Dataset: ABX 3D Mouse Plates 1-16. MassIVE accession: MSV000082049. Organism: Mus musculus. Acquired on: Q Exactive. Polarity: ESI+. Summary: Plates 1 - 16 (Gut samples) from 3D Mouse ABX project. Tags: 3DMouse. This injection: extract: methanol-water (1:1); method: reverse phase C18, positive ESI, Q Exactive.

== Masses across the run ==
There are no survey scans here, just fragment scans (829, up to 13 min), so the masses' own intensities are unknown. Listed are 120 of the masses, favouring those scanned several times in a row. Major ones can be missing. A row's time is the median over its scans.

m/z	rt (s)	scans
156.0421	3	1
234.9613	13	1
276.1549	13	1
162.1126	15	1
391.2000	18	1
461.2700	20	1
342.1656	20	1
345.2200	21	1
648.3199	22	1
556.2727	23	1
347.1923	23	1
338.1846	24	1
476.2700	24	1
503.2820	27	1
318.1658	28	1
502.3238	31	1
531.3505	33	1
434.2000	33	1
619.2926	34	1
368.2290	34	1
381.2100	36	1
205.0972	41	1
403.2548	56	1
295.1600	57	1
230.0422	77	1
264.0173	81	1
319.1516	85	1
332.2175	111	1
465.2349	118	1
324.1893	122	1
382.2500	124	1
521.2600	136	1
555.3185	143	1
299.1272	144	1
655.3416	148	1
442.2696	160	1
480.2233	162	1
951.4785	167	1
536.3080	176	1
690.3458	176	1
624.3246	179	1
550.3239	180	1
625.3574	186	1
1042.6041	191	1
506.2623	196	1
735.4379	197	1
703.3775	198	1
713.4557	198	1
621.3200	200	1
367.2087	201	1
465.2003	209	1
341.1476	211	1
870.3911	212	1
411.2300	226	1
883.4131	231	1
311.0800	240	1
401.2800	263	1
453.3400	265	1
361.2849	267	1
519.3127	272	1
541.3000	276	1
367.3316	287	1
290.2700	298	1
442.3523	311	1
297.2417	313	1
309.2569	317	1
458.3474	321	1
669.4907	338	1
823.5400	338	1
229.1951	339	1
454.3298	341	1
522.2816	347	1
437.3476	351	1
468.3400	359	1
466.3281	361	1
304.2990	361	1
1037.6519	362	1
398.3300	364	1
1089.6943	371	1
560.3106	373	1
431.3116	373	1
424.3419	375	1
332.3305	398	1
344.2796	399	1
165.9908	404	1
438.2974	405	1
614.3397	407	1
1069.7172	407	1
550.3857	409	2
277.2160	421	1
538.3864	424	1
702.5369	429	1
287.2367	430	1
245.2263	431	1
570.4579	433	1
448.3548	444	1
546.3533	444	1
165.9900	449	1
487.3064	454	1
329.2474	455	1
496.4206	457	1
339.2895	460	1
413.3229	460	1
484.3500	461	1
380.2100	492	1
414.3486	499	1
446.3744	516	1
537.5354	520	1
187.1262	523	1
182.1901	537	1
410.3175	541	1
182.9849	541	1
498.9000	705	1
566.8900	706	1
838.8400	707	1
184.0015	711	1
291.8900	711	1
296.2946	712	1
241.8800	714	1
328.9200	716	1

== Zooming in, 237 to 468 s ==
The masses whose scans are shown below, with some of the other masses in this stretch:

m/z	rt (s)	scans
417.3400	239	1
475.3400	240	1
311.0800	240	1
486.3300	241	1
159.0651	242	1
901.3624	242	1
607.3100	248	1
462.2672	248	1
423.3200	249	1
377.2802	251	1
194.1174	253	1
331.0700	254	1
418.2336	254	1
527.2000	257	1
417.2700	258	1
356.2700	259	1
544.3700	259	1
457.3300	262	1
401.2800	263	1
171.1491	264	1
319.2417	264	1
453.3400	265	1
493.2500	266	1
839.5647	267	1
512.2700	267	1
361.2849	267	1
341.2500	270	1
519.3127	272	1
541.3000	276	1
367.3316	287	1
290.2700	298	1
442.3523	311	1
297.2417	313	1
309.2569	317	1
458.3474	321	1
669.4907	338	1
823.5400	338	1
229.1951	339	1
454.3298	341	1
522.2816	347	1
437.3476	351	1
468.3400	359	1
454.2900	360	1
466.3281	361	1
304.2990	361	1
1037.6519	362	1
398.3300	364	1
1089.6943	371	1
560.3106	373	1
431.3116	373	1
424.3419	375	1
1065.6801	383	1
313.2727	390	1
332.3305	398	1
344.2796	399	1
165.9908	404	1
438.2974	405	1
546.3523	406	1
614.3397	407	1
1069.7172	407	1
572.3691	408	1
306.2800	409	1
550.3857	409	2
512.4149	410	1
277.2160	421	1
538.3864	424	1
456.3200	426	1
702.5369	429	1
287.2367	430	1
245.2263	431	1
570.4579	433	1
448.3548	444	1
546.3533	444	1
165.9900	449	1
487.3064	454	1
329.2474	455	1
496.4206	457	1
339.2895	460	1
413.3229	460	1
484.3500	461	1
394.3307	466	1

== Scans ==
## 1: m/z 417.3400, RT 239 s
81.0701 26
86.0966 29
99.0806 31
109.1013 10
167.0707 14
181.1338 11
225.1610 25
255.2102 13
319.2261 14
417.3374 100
Small ions: 167.0707 C9H11O3+, 109.1013 C8H13+, 99.0806 C6H11O+, 86.0966 C5H12N+, 81.0701 C6H9+. Possible markers: 86.0966 (leucine or isoleucine immonium). No formula scored well. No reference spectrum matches.

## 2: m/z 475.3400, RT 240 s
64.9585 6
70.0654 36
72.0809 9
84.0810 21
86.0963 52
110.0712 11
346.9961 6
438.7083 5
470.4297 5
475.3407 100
Small ions: 110.0712 C5H8N3+, 86.0963 C5H12N+, 84.0810 C5H10N+, 72.0809 C4H10N+, 70.0654 C4H8N+. Possible markers: 110.0712 (histidine immonium), 86.0963 (leucine or isoleucine immonium), 84.0810 (lysine or pipecolate immonium). No formula scored well. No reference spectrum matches.

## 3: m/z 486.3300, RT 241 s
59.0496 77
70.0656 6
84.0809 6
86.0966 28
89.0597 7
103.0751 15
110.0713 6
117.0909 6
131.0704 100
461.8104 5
Small ions: 131.0704 C6H11O3+, 117.0909 C6H13O2+, 110.0713 C5H8N3+, 89.0597 C4H9O2+, 86.0966 C5H12N+, 84.0809 C5H10N+, 70.0656 C4H8N+, 59.0496 C3H7O+. Possible markers: 86.0966 (leucine or isoleucine immonium). No formula scored well. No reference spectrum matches.

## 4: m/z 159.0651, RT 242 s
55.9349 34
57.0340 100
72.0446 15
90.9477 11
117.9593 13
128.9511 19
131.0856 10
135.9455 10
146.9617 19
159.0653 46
C7H11O4+; most likely C7H10O4 as [M+H]+. No structure assigned.

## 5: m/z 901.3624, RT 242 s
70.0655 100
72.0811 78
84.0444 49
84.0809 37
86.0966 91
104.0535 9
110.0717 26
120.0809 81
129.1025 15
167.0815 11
Small ions: 167.0815 C8H11N2O2+, 129.1025 C6H13N2O+, 120.0809 C8H10N+, 86.0966 C5H12N+, 84.0809 C5H10N+, 84.0444 C4H6NO+, 72.0811 C4H10N+, 70.0655 C4H8N+. Possible markers: 120.0809 (phenylalanine immonium), 86.0966 (leucine or isoleucine immonium), 84.0809 (lysine or pipecolate immonium). No formula scored well. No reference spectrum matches.

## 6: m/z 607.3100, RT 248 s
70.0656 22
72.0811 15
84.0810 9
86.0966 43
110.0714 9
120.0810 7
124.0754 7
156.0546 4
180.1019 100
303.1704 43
Best ion formula, uncertain: C33H43N4O7+. This scan alone may not settle the call.
Assigned peaks:
m/z 70.0656 C4H8N+
m/z 72.0811 C4H10N+
m/z 84.0810 C5H10N+
m/z 86.0966 C5H12N+
m/z 110.0714 C5H8N3+
m/z 120.0810 C8H10N+
m/z 124.0754 C7H10NO+
m/z 180.1019 C10H14NO2+
m/z 303.1704 C17H23N2O3+

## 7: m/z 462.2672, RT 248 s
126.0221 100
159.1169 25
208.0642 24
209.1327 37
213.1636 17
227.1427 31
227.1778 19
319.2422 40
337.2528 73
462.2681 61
Best ion formula, uncertain: C26H40NO4S+.
Assigned peaks:
m/z 126.0221 C2H8NO3S+
m/z 159.1169 C12H15+
m/z 208.0642 C7H14NO4S+
m/z 209.1327 C16H17+
m/z 213.1636 C16H21+
m/z 227.1427 C16H19O+
m/z 319.2422 C24H31+
m/z 337.2528 C24H33O+ loss of C2H7NO3S
m/z 462.2681 precursor

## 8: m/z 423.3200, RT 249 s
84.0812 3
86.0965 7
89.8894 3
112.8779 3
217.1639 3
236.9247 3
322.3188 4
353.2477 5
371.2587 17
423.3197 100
Best ion formula, uncertain: C22H44N2NaO4+. Another ion of the same compound would help confirm this.

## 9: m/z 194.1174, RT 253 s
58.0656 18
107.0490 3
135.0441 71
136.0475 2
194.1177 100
Tentatively (4-carboxyphenyl)methyl-trimethylazanium, C[N+](C)(C)Cc1ccc(C(=O)O)cc1 (C11H16NO2, [M]+).
Assigned peaks:
m/z 58.0656 C3H8N+ loss of C8H8O2
m/z 107.0490 C7H7O+ loss of C4H9NO
m/z 135.0441 C8H7O2+ loss of C3H9N
m/z 194.1177 precursor
Structure candidates for C11H16NO2 [M]+, most likely first:
58% (4-carboxyphenyl)methyl-trimethylazanium, C[N+](C)(C)Cc1ccc(C(=O)O)cc1
6% (3-carboxyphenyl)methyl-trimethylazanium, C[N+](C)(C)Cc1cccc(C(=O)O)c1
36% none of these

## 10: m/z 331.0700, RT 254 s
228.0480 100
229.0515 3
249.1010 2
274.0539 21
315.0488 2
Tentative formulas, best first: C11H15N4O6S+ 0.11. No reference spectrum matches.

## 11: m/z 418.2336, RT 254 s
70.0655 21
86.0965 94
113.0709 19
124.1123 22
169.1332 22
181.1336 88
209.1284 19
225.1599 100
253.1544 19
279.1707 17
Tentative formulas, best first: C22H32N3O5+ 0.57. If right, neutral C22H31N3O5, [M+H]+. Under C22H32N3O5+: fragment formulas: 279.1707 C15H23N2O3+, 253.1544 C13H21N2O3+, 225.1599 C12H21N2O2+, 209.1284 C11H17N2O2+, 181.1336 C10H17N2O+, 169.1332 C9H17N2O+, 124.1123 C8H14N+, 113.0709 C5H9N2O+, 86.0965 C5H12N+, 70.0655 C4H8N+. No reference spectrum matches.

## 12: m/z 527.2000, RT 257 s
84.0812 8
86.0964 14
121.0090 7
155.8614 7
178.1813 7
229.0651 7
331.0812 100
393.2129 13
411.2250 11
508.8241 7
Small ions: 86.0964 C5H12N+, 84.0812 C5H10N+. Tentative formulas, best first: C25H32N2NaO9+ 0.32. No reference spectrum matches.

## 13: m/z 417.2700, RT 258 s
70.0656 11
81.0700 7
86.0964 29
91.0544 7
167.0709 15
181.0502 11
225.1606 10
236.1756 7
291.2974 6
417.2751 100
Small ions: 167.0709 C9H11O3+, 91.0544 C7H7+, 86.0964 C5H12N+, 81.0700 C6H9+, 70.0656 C4H8N+. Possible markers: 91.0544 (benzyl or tropylium), 86.0964 (leucine or isoleucine immonium), 70.0656 (proline immonium). No formula scored well. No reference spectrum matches.

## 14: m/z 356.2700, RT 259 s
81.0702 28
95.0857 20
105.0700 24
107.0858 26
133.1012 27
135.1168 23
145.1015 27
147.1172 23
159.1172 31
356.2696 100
Small ions: 159.1172 C12H15+, 147.1172 C11H15+, 145.1015 C11H13+, 135.1168 C10H15+, 133.1012 C10H13+, 107.0858 C8H11+, 105.0700 C8H9+, 95.0857 C7H11+, 81.0702 C6H9+. No formula scored well. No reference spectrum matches.

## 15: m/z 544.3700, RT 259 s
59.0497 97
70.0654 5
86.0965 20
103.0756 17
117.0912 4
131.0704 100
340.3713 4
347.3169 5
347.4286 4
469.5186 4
Small ions: 131.0704 C6H11O3+, 103.0756 C5H11O2+, 86.0965 C5H12N+, 59.0497 C3H7O+. Possible markers: 86.0965 (leucine or isoleucine immonium). Tentative formulas, best first: C25H54NO11+ 0.17. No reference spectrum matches.

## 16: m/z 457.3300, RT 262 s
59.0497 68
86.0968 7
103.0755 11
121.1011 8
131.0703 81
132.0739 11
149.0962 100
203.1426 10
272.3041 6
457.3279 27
Tentative formulas, best first: C29H45O4+ 0.77. Under C29H45O4+: fragment formulas: 203.1426 C14H19O+, 149.0962 C10H13O+, 131.0703 C6H11O3+, 121.1011 C9H13+, 103.0755 C5H11O2+, 59.0497 C3H7O+. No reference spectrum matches.

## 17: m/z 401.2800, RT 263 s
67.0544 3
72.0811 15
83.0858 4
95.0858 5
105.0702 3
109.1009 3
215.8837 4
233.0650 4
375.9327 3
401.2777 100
Best ion formula, uncertain: C24H37N2O3+.
Assigned peaks:
m/z 67.0544 C5H7+
m/z 72.0811 C4H10N+
m/z 83.0858 C6H11+
m/z 95.0858 C7H11+
m/z 105.0702 C8H9+
m/z 109.1009 C8H13+
m/z 401.2777 precursor

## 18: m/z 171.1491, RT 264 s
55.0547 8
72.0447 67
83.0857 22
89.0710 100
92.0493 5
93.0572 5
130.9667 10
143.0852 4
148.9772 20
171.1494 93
Tentatively 3-Cyclohexyl-1,1-dimethylurea, CN(C)C(=O)NC1CCCCC1 (C9H18N2O, [M+H]+).
Assigned peaks:
m/z 55.0547 C4H7+ loss of C5H12N2O
m/z 72.0447 C3H6NO+ loss of C6H13N
m/z 83.0857 C6H11+ loss of C3H8N2O
m/z 89.0710 C3H9N2O+ loss of C6H10
m/z 92.0493 C6H6N+
m/z 171.1494 precursor
Structure candidates for C9H18N2O [M+H]+, most likely first:
58% 3-Cyclohexyl-1,1-dimethylurea, CN(C)C(=O)NC1CCCCC1
42% none of these

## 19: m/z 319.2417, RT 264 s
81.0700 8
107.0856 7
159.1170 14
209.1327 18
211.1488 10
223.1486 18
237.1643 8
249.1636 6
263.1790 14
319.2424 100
Best ion formula, uncertain: C24H31+. This scan alone may not settle the call.
Assigned peaks:
m/z 81.0700 C6H9+
m/z 107.0856 C8H11+
m/z 159.1170 C12H15+ loss of C12H16
m/z 209.1327 C16H17+ loss of C8H14
m/z 211.1488 C16H19+ loss of C8H12
m/z 223.1486 C17H19+ loss of C7H12
m/z 237.1643 C18H21+ loss of C6H10
m/z 249.1636 C19H21+ loss of C5H10
m/z 263.1790 C20H23+ loss of C4H8
m/z 319.2424 precursor

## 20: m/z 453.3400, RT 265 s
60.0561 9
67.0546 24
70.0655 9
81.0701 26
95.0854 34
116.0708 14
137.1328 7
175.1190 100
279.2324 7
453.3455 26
Small ions: 137.1328 C10H17+, 116.0708 C5H10NO2+, 95.0854 C7H11+, 81.0701 C6H9+, 70.0655 C4H8N+, 67.0546 C5H7+. No formula scored well. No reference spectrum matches.

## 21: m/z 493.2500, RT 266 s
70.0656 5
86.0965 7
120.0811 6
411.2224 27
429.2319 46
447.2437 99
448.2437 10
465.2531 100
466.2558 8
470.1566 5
Mass differences fit CH2O2 to 447.2437. Small ions: 120.0811 C8H10N+, 86.0965 C5H12N+, 70.0656 C4H8N+. No formula scored well. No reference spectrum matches.

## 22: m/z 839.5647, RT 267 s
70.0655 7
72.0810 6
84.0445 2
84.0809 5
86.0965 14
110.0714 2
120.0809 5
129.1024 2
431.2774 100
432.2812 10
Small ions: 86.0965 C5H12N+, 72.0810 C4H10N+, 70.0655 C4H8N+. No formula scored well. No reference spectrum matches.

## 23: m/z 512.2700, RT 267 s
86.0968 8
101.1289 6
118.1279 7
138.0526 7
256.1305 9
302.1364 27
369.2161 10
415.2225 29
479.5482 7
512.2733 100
Best ion formula, uncertain: C26H39N3NaO6+. This scan alone may not settle the call.
Assigned peaks:
m/z 86.0968 C5H12N+
m/z 138.0526 C5H9NNaO2+
m/z 256.1305 C14H19NNaO2+
m/z 302.1364 C15H21NNaO4+
m/z 415.2225 C23H31N2O5+ loss of C3H8NNaO
m/z 512.2733 precursor

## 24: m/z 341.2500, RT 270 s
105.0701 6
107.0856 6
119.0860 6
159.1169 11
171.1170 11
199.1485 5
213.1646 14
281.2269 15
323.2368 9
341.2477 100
Small ions: 119.0860 C9H11+, 107.0856 C8H11+, 105.0701 C8H9+. No formula scored well. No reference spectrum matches.

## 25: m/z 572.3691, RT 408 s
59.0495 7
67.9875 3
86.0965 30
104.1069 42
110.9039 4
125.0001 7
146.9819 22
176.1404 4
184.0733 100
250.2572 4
Composition C28H56NNaO7P+; not identified further. Likely class: Glycerophospholipids. Another ion of the same compound would help confirm this.
Assigned peaks:
m/z 59.0495 C3H7O+
m/z 86.0965 C5H12N+
m/z 104.1069 C5H14NO+
m/z 146.9819 C2H5NaO4P+
m/z 176.1404 C10H19NNa+

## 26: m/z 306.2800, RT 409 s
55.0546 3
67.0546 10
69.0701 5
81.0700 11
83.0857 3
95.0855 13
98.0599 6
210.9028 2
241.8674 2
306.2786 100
Composition C20H36NO+; not identified further.
Assigned peaks:
m/z 55.0546 C4H7+
m/z 67.0546 C5H7+
m/z 69.0701 C5H9+
m/z 81.0700 C6H9+
m/z 83.0857 C6H11+
m/z 95.0855 C7H11+
m/z 98.0599 C5H8NO+
m/z 306.2786 precursor

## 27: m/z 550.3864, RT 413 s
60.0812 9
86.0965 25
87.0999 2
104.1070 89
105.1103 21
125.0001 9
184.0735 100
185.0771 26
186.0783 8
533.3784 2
[M+H]+ of LPC 20:1, C28H56NO7P (rule-based lipid annotation). The chain is known only by its carbons and double bonds.
Assigned peaks:
m/z 60.0812 C3H10N+
m/z 86.0965 C5H12N+
m/z 104.1070 C5H14NO+
m/z 125.0001 C2H6O4P+
m/z 184.0735 C5H15NO4P+

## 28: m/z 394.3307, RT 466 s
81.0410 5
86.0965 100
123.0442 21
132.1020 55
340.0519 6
Composition C24H44NO3+; not identified further. Likely class: Carboxylic acids and derivatives.
Assigned peaks:
m/z 86.0965 C5H12N+
m/z 123.0442 C7H7O2+
m/z 132.1020 C6H14NO2+

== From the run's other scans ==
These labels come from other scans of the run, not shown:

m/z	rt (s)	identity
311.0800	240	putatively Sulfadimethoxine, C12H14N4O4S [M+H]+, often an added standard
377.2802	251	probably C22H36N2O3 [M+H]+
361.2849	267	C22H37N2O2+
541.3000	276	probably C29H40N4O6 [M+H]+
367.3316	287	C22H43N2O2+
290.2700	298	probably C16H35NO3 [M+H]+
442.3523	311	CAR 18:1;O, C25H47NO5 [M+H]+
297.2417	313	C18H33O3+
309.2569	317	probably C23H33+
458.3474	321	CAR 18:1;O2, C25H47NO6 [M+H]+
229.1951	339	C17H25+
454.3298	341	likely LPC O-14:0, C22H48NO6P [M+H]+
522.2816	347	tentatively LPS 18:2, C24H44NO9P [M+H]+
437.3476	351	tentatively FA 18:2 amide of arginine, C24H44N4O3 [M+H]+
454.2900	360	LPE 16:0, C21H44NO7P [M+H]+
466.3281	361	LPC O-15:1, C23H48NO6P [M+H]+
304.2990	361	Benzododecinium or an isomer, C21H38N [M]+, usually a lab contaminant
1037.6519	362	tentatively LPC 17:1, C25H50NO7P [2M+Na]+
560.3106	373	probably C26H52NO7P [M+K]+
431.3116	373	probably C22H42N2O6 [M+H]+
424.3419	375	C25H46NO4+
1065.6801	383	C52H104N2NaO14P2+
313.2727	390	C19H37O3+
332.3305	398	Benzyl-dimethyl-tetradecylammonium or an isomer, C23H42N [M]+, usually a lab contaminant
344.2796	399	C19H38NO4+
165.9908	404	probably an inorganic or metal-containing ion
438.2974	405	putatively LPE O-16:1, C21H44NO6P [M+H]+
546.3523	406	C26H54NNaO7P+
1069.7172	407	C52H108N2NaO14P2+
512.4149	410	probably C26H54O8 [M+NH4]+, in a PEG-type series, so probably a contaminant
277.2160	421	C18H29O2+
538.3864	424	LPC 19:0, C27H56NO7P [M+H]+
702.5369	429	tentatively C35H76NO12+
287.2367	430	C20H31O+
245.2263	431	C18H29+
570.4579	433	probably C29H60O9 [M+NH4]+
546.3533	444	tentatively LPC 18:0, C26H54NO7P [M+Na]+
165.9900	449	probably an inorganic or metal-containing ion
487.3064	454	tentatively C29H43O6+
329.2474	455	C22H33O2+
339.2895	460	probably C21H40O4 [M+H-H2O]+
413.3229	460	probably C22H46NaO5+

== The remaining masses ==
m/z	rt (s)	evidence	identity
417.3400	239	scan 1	unknown
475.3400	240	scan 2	unknown
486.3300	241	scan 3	unknown
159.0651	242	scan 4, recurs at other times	probably C7H10O4 [M+H]+ (perhaps background, or a peak's tail)
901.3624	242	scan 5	unknown
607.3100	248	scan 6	tentatively C33H43N4O7+
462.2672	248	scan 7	tentatively C26H40NO4S+
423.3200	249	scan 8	tentatively C22H44N2NaO4+
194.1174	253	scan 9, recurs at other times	tentatively (4-carboxyphenyl)methyl-trimethylazanium, C11H16NO2 [M]+, usually a lab contaminant (perhaps background, or a peak's tail)
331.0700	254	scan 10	unknown
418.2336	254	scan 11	unknown
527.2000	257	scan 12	unknown
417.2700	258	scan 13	unknown
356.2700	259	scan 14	unknown
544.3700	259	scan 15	unknown
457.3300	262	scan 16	unknown
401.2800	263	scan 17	tentatively C24H37N2O3+
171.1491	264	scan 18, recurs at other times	tentatively 3-Cyclohexyl-1,1-dimethylurea, C9H18N2O [M+H]+ (perhaps background, or a peak's tail)
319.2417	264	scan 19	tentatively C24H31+
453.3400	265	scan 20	unknown
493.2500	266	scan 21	unknown
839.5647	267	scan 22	unknown
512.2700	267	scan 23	tentatively C26H39N3NaO6+
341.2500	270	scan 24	unknown
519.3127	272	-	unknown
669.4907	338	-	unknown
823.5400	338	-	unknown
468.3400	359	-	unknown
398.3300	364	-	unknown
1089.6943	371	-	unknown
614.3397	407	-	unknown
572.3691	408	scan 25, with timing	probably [M+Na]+ of the molecule that gives 550.3857 (LPC 20:1)
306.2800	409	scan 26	C20H36NO+
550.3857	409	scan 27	LPC 20:1, C28H56NO7P [M+H]+
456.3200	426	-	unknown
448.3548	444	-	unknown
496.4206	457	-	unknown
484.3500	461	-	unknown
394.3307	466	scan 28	C24H44NO3+

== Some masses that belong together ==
- At 409 s, 2 masses probably come from one molecule, LPC 20:1 (C28H56NO7P): 550.3857 [M+H]+ and 572.3691 [M+Na]+.